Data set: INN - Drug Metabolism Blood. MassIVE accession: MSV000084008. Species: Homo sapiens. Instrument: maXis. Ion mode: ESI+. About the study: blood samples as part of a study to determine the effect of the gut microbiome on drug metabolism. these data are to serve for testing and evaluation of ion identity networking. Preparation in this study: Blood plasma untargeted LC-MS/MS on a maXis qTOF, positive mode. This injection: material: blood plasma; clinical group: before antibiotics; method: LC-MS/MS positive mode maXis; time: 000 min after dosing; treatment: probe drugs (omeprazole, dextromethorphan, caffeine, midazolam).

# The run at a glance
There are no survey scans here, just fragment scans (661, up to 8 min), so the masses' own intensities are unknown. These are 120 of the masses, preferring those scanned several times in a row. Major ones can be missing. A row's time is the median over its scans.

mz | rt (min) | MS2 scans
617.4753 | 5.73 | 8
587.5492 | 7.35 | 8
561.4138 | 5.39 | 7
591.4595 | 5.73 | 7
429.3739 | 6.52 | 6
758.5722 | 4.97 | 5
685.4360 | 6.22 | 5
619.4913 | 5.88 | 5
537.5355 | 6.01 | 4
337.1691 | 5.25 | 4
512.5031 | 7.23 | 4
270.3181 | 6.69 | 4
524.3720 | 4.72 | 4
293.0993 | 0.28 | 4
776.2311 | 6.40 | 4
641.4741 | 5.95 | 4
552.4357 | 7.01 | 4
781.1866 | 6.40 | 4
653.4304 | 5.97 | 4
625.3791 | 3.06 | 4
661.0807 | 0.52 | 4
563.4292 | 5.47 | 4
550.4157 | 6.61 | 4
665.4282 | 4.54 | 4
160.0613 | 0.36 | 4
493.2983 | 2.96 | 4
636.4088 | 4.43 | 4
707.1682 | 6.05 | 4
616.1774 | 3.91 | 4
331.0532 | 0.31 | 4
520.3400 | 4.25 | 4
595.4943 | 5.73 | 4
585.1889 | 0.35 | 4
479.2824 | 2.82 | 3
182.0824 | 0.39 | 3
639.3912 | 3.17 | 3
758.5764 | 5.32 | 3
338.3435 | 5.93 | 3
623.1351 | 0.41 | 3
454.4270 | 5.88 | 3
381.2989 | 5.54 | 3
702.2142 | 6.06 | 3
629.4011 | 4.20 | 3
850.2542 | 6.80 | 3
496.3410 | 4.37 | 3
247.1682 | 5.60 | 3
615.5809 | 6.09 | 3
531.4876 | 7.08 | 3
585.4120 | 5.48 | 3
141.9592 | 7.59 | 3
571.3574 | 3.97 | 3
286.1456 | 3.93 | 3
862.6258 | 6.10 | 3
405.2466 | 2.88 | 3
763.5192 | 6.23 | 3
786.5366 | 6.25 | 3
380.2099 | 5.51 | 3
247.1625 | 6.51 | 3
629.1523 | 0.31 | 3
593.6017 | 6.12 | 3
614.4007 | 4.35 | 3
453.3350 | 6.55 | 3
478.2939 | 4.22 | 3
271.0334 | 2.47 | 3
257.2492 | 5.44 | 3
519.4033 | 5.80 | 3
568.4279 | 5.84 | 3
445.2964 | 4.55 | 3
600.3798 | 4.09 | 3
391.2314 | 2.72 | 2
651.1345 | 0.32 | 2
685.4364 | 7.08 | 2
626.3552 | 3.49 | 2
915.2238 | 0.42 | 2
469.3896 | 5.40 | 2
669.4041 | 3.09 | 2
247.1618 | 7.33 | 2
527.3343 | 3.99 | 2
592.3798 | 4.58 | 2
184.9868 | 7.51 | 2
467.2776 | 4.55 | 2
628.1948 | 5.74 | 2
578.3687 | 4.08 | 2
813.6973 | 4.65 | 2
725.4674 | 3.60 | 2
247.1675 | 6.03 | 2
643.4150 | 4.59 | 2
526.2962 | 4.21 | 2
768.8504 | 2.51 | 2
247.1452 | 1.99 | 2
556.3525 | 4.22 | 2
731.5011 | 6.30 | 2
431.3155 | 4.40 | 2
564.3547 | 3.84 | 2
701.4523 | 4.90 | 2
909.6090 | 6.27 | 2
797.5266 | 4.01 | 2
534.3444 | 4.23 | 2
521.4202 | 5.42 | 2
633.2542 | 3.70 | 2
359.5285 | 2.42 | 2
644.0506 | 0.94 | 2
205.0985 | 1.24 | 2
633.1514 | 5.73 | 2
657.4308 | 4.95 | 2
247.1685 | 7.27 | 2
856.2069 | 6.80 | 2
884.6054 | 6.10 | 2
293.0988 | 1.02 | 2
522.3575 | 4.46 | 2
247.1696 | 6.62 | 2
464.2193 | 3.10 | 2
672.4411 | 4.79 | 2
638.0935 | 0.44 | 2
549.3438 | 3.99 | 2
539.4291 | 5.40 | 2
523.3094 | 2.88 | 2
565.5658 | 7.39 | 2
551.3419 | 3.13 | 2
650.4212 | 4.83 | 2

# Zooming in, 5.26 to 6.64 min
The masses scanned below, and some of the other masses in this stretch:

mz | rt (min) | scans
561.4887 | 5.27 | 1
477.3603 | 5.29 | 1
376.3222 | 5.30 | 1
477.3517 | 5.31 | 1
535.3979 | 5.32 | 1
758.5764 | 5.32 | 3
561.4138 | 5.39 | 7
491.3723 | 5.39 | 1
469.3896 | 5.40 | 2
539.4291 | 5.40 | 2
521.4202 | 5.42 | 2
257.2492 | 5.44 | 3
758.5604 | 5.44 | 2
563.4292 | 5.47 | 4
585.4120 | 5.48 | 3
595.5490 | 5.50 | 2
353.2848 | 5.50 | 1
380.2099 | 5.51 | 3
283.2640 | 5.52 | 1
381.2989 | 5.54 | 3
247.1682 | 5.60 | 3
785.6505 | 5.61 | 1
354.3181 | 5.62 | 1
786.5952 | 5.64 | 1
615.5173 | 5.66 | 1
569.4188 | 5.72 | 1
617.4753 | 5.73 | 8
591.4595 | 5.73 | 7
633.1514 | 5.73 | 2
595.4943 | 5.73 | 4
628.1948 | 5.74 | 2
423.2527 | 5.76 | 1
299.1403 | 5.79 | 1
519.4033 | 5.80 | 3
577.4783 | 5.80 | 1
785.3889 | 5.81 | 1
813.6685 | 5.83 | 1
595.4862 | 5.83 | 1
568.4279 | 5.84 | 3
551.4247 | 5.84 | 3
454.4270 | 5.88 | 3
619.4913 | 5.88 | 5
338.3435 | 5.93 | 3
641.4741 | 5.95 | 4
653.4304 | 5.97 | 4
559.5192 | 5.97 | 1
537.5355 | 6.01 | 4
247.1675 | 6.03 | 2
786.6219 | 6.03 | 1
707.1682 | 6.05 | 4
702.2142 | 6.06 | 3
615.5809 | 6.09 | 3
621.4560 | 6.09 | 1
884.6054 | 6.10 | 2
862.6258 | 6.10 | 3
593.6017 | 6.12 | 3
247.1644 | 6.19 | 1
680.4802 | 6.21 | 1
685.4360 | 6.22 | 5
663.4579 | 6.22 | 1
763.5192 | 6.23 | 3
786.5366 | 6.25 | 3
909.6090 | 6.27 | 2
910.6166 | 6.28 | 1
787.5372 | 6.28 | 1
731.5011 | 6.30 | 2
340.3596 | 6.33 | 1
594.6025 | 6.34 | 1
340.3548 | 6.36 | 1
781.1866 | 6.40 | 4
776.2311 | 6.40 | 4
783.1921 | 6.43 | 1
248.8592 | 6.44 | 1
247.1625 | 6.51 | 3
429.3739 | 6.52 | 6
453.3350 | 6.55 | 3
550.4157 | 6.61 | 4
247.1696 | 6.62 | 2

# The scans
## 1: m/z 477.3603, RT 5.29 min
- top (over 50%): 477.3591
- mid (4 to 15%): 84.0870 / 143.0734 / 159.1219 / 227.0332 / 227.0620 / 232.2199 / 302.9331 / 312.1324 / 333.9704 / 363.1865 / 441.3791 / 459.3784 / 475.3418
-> Ion formula probably C29H49O5+. This scan alone may not settle the call.

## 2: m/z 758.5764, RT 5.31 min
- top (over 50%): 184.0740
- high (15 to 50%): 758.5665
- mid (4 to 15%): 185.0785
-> Probably PC 34:2, C42H80NO8P, as [M+H]+. (p = 0.85)

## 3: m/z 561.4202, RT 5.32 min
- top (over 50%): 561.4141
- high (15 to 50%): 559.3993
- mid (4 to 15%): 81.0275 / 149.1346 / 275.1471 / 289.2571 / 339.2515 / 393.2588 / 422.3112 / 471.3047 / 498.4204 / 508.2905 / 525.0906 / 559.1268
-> Ion formula probably C32H58NaO6+. This scan alone may not settle the call.

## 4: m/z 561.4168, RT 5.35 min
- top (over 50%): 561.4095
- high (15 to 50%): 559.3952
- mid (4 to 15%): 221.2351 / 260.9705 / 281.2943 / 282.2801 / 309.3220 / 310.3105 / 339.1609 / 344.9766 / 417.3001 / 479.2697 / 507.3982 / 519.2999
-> Ion formula probably C32H58NaO6+. This scan alone may not settle the call.

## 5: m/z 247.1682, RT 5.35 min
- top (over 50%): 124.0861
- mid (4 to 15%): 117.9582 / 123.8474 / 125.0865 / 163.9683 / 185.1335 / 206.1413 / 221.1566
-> Ion formula probably C12H19N6+. This scan alone may not settle the call. (p = 0.83).
Peaks: 124.0861: C6H10N3+; 206.1413: C10H16N5+

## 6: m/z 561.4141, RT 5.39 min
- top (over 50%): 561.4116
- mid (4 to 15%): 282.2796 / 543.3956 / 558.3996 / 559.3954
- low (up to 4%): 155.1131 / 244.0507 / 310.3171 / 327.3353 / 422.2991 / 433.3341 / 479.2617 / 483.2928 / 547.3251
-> Ion formula probably C32H58NaO6+. This scan alone may not settle the call.

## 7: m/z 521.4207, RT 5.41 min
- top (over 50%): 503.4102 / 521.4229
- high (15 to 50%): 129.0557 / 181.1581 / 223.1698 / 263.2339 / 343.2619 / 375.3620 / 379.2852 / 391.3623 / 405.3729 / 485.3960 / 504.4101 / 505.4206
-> Ion formula probably C32H57O5+. This scan alone may not settle the call. (p = 0.75).
Peaks: 129.0557: C6H9O3+; 181.1581: C12H21O+; 223.1698: C14H23O2+; 263.2339: C18H31O+; 375.3620: C26H47O+; 379.2852: C23H39O4+; 405.3729: C27H49O2+; 485.3960: C32H53O3+; 503.4102: C32H55O4+; 521.4229: C32H57O5+ precursor

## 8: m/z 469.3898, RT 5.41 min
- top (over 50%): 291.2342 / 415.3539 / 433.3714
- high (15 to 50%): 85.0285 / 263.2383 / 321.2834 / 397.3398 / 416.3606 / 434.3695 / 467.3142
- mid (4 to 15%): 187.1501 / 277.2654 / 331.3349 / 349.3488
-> Ion formula probably C28H53O5+. (p = 0.56).
Peaks: 85.0285: C4H5O2+; 187.1501: C14H19+; 263.2383: C18H31O+; 331.3349: C24H43+; 349.3488: C24H45O+; 415.3539: C28H47O2+; 433.3714: C28H49O3+

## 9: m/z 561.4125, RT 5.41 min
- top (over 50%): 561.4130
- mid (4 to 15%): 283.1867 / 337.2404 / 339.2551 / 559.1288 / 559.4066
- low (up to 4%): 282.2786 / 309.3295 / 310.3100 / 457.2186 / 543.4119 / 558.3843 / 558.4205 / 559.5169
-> Ion formula probably C32H58NaO6+. This scan alone may not settle the call.

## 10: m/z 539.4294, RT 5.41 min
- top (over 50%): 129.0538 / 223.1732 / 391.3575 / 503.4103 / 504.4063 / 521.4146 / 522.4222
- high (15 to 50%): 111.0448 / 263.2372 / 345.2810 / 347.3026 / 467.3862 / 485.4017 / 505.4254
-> Ion formula probably C32H59O6+. This scan alone may not settle the call. (p = 0.76).
Peaks: 111.0448: C6H7O2+; 129.0538: C6H9O3+; 263.2372: C18H31O+; 391.3575: C26H47O2+; 467.3862: C32H51O2+; 485.4017: C32H53O3+; 503.4103: C32H55O4+; 521.4146: C32H57O5+

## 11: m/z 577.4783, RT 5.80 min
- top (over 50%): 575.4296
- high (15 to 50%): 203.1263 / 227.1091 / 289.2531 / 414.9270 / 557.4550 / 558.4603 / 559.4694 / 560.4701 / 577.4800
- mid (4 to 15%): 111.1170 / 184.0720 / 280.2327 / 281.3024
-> Ion formula probably C36H65O5+. This scan alone may not settle the call.

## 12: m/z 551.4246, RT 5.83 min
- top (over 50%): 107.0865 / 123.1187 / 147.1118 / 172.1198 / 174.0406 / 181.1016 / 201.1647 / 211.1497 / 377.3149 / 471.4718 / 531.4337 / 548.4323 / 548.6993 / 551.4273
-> Ion formula C40H55O+; adduct and structure open. This scan alone may not settle the call.

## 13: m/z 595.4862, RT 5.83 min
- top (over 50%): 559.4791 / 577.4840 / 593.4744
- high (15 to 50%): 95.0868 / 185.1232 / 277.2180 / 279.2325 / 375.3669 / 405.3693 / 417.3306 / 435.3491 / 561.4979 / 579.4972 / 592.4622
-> Ion formula probably C36H67O6+. This scan alone may not settle the call.

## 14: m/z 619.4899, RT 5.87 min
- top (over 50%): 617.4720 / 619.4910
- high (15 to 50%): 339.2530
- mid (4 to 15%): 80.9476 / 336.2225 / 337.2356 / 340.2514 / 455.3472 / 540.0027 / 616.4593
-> Ion formula probably C36H68NaO6+. Another ion of the same compound would help confirm this.

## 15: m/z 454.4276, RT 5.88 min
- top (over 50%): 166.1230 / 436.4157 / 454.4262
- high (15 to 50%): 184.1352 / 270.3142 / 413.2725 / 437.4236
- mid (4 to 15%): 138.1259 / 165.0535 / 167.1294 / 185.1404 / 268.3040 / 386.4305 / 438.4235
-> [M+H]+ of C28H55NO3; a weak lead is 10-(octadecylamino)-10-oxodecanoic acid, CCCCCCCCCCCCCCCCCCNC(=O)CCCCCCCCC(=O)O or something close to it. (p = 0.62).
Peaks: 138.1259: C9H16N+; 166.1230: C10H16NO+; 184.1352: C10H18NO2+; 270.3142: C18H40N+; 436.4157: C28H54NO2+; 454.4262: C28H56NO3+ precursor

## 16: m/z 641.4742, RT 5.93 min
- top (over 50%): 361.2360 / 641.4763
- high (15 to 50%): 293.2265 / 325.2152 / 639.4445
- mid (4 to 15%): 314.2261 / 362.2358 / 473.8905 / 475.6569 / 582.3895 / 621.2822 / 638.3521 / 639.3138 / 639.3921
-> Ion formula probably C40H65O6+. This scan alone may not settle the call.

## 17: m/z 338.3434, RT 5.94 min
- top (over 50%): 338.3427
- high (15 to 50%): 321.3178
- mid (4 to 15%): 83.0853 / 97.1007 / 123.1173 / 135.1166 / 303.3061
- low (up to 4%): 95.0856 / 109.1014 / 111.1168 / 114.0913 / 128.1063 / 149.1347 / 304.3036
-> A weak lead: FA 22:1 amide, C22H43NO, [M+H]+. (p = 0.50).
Peaks: 83.0853: C6H11+; 95.0856: C7H11+; 97.1007: C7H13+; 109.1014: C8H13+; 111.1168: C8H15+; 114.0913: C6H12NO+; 123.1173: C9H15+; 128.1063: C7H14NO+; 135.1166: C10H15+; 303.3061: C22H39+; 304.3036: C21H38N+; 321.3178: C22H41O+; 338.3427: C22H44NO+ precursor

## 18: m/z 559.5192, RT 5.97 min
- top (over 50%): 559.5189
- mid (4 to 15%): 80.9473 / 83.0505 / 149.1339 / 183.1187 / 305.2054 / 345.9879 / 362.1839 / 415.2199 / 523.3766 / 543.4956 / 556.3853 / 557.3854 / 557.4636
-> Ion formula probably C34H68N2NaO2+. Another ion of the same compound would help confirm this.

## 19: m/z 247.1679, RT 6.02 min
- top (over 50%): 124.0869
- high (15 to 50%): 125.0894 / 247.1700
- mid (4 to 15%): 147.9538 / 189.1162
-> Ion formula C12H19N6+; adduct and structure open. This scan alone may not settle the call. (p = 0.91).
Peaks: 124.0869: C6H10N3+

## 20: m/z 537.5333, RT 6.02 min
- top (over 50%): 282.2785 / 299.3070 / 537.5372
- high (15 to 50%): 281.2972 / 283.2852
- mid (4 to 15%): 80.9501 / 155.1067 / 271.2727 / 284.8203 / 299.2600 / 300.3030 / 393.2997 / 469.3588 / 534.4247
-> [M+H]+ of C34H68N2O2; a weak lead is N-[2-(hexadecanoylamino)ethyl]hexadecanamide, CCCCCCCCCCCCCCCC(=O)NCCNC(=O)CCCCCCCCCCCCCCC or something close to it. (p = 0.63). Class: Fatty Acyls.
Peaks: 155.1067: C9H15O2+; 271.2727: C16H35N2O+; 281.2972: C18H37N2+; 282.2785: C18H36NO+; 299.3070: C18H39N2O+; 537.5372: C34H69N2O2+ precursor

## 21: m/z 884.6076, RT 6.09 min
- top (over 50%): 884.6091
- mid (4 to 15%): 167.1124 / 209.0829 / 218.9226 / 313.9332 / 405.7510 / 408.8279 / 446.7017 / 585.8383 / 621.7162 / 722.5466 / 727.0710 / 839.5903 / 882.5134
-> Ion formula C46H87NNaO13+; adduct and structure open. Another ion of the same compound would help confirm this.

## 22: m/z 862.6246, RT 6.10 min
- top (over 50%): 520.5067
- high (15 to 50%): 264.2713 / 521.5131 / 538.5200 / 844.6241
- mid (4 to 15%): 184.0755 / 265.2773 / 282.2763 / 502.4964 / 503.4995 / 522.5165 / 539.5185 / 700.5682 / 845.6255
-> [M+H]+ of C46H87NO13. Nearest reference: Hex2Cer 18:1;O2/16:0; the fit is partial.
Peaks: 264.2713: C18H34N+; 282.2763: C18H36NO+; 502.4964: C34H64NO+; 520.5067: C34H66NO2+; 538.5200: C34H68NO3+

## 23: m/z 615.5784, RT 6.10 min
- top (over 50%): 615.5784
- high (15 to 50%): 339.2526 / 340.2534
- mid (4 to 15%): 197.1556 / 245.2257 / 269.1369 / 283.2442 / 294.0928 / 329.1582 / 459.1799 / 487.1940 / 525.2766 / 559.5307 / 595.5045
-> Ion formula probably C38H76N2NaO2+. Another ion of the same compound would help confirm this.

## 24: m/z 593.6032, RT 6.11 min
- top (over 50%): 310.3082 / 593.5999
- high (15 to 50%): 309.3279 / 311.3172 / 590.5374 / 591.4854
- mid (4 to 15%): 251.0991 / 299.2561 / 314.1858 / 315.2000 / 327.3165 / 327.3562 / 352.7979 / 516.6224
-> Ion formula probably C38H77N2O2+. This scan alone may not settle the call.

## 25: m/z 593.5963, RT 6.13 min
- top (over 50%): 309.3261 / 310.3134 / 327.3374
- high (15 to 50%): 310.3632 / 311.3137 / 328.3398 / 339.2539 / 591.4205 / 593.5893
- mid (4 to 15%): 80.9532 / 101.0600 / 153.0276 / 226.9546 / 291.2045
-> Ion formula probably C38H77N2O2+. (p = 0.63).
Peaks: 101.0600: C5H9O2+; 309.3261: C20H41N2+; 310.3134: C20H40NO+; 327.3374: C20H43N2O+
Ranked candidates for C38H76N2O2 [M+H]+: CCCCCCCCCCCCCCCCCC(=O)NCCNC(=O)CCCCCCCCCCCCCCCCC (0.43); CC(C)CCCCCCCCCCCCCCC(=O)NCCNC(=O)CCCCCCCCCCCCCCC(C)C (0.03); something else (0.54)

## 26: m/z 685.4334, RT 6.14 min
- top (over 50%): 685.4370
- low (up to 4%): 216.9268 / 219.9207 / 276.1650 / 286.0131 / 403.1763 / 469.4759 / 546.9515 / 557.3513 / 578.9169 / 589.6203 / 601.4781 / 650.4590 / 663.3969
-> Ion formula C42H63NaO4P+; adduct and structure open. Another ion of the same compound would help confirm this.

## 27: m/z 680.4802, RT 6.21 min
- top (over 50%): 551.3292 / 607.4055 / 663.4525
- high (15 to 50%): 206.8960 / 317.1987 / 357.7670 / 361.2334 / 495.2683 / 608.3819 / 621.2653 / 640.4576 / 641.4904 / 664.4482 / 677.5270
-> Ion formula probably C42H67NO4P+. This scan alone may not settle the call.

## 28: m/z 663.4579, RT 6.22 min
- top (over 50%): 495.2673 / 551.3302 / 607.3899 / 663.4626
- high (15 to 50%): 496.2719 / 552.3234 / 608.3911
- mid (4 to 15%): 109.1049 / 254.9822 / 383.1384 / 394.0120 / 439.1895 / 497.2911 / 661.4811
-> Mass differences fit C4H8 to 607.3899. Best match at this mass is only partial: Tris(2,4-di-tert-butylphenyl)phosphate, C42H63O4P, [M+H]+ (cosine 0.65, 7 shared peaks).

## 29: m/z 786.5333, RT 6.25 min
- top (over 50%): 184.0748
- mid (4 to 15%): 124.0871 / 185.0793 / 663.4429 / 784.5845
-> Ion formula probably C42H77NO10P+. This scan alone may not settle the call. (p = 0.70)

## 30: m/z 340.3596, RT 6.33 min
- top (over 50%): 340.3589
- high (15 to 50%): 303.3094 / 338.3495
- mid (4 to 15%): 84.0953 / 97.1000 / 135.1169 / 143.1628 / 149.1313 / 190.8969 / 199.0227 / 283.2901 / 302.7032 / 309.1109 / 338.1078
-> Ion formula probably C22H46NO+. This scan alone may not settle the call.

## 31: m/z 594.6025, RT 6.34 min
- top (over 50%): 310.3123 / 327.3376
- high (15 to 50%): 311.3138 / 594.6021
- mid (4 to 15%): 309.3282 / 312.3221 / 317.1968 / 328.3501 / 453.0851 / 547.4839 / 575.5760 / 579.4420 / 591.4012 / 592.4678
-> [M+H]+ of C38H76N2O2; a weak lead is CCCCCCCCCCCCCCCCCC(=O)NCCNC(=O)CCCCCCCCCCCCCCCCC or something close to it. (p = 0.56) Class: Fatty Acyls. What was isolated is the M+1 isotope of that ion.

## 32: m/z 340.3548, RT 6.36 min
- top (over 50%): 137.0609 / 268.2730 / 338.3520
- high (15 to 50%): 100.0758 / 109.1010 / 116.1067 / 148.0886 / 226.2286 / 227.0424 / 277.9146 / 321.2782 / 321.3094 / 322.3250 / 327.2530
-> Ion formula probably C22H46NO+. This scan alone may not settle the call.

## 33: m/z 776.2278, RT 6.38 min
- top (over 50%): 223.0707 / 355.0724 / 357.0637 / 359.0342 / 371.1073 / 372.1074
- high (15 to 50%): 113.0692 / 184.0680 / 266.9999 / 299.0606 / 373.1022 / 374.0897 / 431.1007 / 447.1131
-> Likely siloxane background ion. This scan alone may not settle the call. (p = 0.89)

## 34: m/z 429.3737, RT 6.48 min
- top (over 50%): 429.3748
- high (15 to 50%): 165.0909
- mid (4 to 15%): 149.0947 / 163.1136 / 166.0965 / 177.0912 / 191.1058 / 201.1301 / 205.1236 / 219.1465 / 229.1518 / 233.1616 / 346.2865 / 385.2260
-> Ion formula C29H49O2+; adduct and structure open. (p = 0.91).
Peaks: 149.0947: C10H13O+; 163.1136: C11H15O+; 165.0909: C10H13O2+; 177.0912: C11H13O2+; 191.1058: C12H15O2+; 205.1236: C13H17O2+; 429.3748: C29H49O2+ precursor

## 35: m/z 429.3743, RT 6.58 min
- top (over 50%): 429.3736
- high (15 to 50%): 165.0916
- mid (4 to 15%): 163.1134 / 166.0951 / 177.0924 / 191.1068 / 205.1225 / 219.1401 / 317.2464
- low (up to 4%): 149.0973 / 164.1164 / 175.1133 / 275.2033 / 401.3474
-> Ion formula C29H49O2+; adduct and structure open. (p = 0.99). Class: Prenol lipids.
Peaks: 149.0973: C10H13O+; 163.1134: C11H15O+; 165.0916: C10H13O2+; 175.1133: C12H15O+; 177.0924: C11H13O2+; 191.1068: C12H15O2+; 205.1225: C13H17O2+; 219.1401: C14H19O2+; 275.2033: C18H27O2+; 317.2464: C21H33O2+; 429.3736: C29H49O2+ precursor
Ranked candidates: Cc1c(C)c2c(c(C)c1O)C=CC(C)(CCCC(C)CCCC(C)CCCC(C)C)O2 as [M+H]+ (0.12); Tocopherylquinone, CC1=C(C)C(=O)C(CCC(C)(O)CCCC(C)CCCC(C)CCCC(C)C)=C(C)C1=O as [M+H-H2O]+ (0.09); Cc1c(C)c2c(c(C)c1O)CCC(C)(CCCC(C)CCCC(C)CCCC(C)(C)O)O2 as [M+H-H2O]+ (0.04); 13-hydroxy-alpha-tocopherol, Cc1c(C)c2c(c(C)c1O)CCC(C)(CCCC(C)CCCC(C)CCCC(C)CO)O2 as [M+H-H2O]+ (0.03); something else (0.72)

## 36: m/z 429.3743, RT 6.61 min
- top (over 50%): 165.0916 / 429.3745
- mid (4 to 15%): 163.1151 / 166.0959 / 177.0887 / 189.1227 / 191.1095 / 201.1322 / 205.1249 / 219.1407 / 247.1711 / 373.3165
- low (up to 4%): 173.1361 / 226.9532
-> Ion formula C29H49O2+; adduct and structure open. (p = 0.97).
Peaks: 165.0916: C10H13O2+; 247.1711: C16H23O2+; 429.3745: C29H49O2+ precursor

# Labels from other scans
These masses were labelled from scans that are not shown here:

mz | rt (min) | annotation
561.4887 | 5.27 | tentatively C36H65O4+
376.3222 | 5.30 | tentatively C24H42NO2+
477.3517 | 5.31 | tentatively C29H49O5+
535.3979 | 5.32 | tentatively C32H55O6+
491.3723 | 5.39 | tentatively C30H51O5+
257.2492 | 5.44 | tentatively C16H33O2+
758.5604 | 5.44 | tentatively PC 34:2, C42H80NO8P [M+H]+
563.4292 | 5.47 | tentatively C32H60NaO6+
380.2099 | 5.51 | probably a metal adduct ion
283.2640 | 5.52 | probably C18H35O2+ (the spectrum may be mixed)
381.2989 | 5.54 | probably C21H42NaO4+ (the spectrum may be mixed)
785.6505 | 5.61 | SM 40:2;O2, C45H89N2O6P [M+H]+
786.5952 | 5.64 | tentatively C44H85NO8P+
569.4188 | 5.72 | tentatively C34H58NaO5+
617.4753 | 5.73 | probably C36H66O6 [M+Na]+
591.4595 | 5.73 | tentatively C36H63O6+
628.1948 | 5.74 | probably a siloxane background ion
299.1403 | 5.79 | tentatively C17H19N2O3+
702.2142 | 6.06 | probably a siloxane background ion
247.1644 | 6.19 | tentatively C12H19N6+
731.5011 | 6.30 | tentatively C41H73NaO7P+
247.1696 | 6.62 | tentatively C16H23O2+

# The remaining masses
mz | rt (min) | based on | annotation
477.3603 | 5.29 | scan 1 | tentatively C29H49O5+
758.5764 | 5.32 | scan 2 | likely PC 34:2, C42H80NO8P [M+H]+
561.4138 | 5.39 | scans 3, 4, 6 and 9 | tentatively C32H58NaO6+
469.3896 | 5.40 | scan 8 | tentatively C28H53O5+
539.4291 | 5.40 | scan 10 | tentatively C32H59O6+
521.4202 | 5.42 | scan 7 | tentatively C32H57O5+
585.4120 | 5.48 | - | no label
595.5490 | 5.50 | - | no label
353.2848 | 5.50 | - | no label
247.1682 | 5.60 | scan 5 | tentatively C12H19N6+
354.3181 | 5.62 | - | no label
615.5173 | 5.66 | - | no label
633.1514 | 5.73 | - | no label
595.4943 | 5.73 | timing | probably [M+H]+ of the molecule that gives 617.4753 (C36H66O6)
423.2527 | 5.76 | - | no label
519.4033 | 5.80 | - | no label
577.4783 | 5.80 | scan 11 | tentatively C36H65O5+
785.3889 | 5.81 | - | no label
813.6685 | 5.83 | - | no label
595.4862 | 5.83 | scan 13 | tentatively C36H67O6+
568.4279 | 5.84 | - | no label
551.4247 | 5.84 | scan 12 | probably C40H55O+
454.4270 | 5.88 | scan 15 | tentatively 10-(octadecylamino)-10-oxodecanoic acid or an isomer, C28H55NO3 [M+H]+, usually a lab contaminant
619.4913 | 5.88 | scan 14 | tentatively C36H68NaO6+
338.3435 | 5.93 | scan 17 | tentatively FA 22:1 amide, C22H43NO [M+H]+, usually a lab contaminant
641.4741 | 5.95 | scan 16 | tentatively C40H65O6+
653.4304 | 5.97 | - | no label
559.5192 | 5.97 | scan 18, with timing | probably [M+Na]+ of the molecule that gives 537.5355 (tentatively N-[2-(hexadecanoylamino)ethyl]hexadecanamide or an isomer), usually a lab contaminant
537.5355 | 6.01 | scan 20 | tentatively N-[2-(hexadecanoylamino)ethyl]hexadecanamide or an isomer, C34H68N2O2 [M+H]+, usually a lab contaminant
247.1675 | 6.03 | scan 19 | probably C12H19N6+
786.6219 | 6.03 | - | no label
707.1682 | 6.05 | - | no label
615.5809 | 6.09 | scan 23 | tentatively C38H76N2NaO2+
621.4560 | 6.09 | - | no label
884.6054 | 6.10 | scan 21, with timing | probably [M+Na]+ of the molecule that gives 862.6258 (tentatively Hex2Cer 18:1;O2/16:0 or an isomer)
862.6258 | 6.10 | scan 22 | tentatively Hex2Cer 18:1;O2/16:0 or an isomer, C46H87NO13 [M+H]+
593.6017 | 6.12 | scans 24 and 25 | tentatively C38H77N2O2+
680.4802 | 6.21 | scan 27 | tentatively C42H67NO4P+
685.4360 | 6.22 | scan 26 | probably C42H63NaO4P+
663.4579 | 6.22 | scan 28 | no label
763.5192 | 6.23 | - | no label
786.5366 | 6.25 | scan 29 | tentatively C42H77NO10P+
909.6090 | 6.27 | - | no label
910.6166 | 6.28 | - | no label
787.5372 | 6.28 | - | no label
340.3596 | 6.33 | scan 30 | tentatively C22H46NO+
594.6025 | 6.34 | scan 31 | perhaps an isotope peak of C38H77N2O2+
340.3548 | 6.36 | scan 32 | tentatively C22H46NO+
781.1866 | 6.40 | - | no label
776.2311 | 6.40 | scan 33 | probably a siloxane background ion
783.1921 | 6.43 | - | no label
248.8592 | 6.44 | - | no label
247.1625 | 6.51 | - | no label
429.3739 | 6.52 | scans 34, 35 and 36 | C29H49O2+
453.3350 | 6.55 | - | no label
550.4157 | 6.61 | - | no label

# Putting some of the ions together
- At 5.73 min, 2 masses probably come from one molecule, C36H66O6: 617.4753 [M+Na]+ and 595.4943 [M+H]+.
- At 6.01 min, 2 masses probably come from one molecule, tentatively N-[2-(hexadecanoylamino)ethyl]hexadecanamide or an isomer (C34H68N2O2), usually a lab contaminant: 537.5355 [M+H]+ and 559.5192 [M+Na]+.
- At 6.10 min, 2 masses probably come from one molecule, tentatively Hex2Cer 18:1;O2/16:0 or an isomer (C46H87NO13): 862.6258 [M+H]+ and 884.6054 [M+Na]+.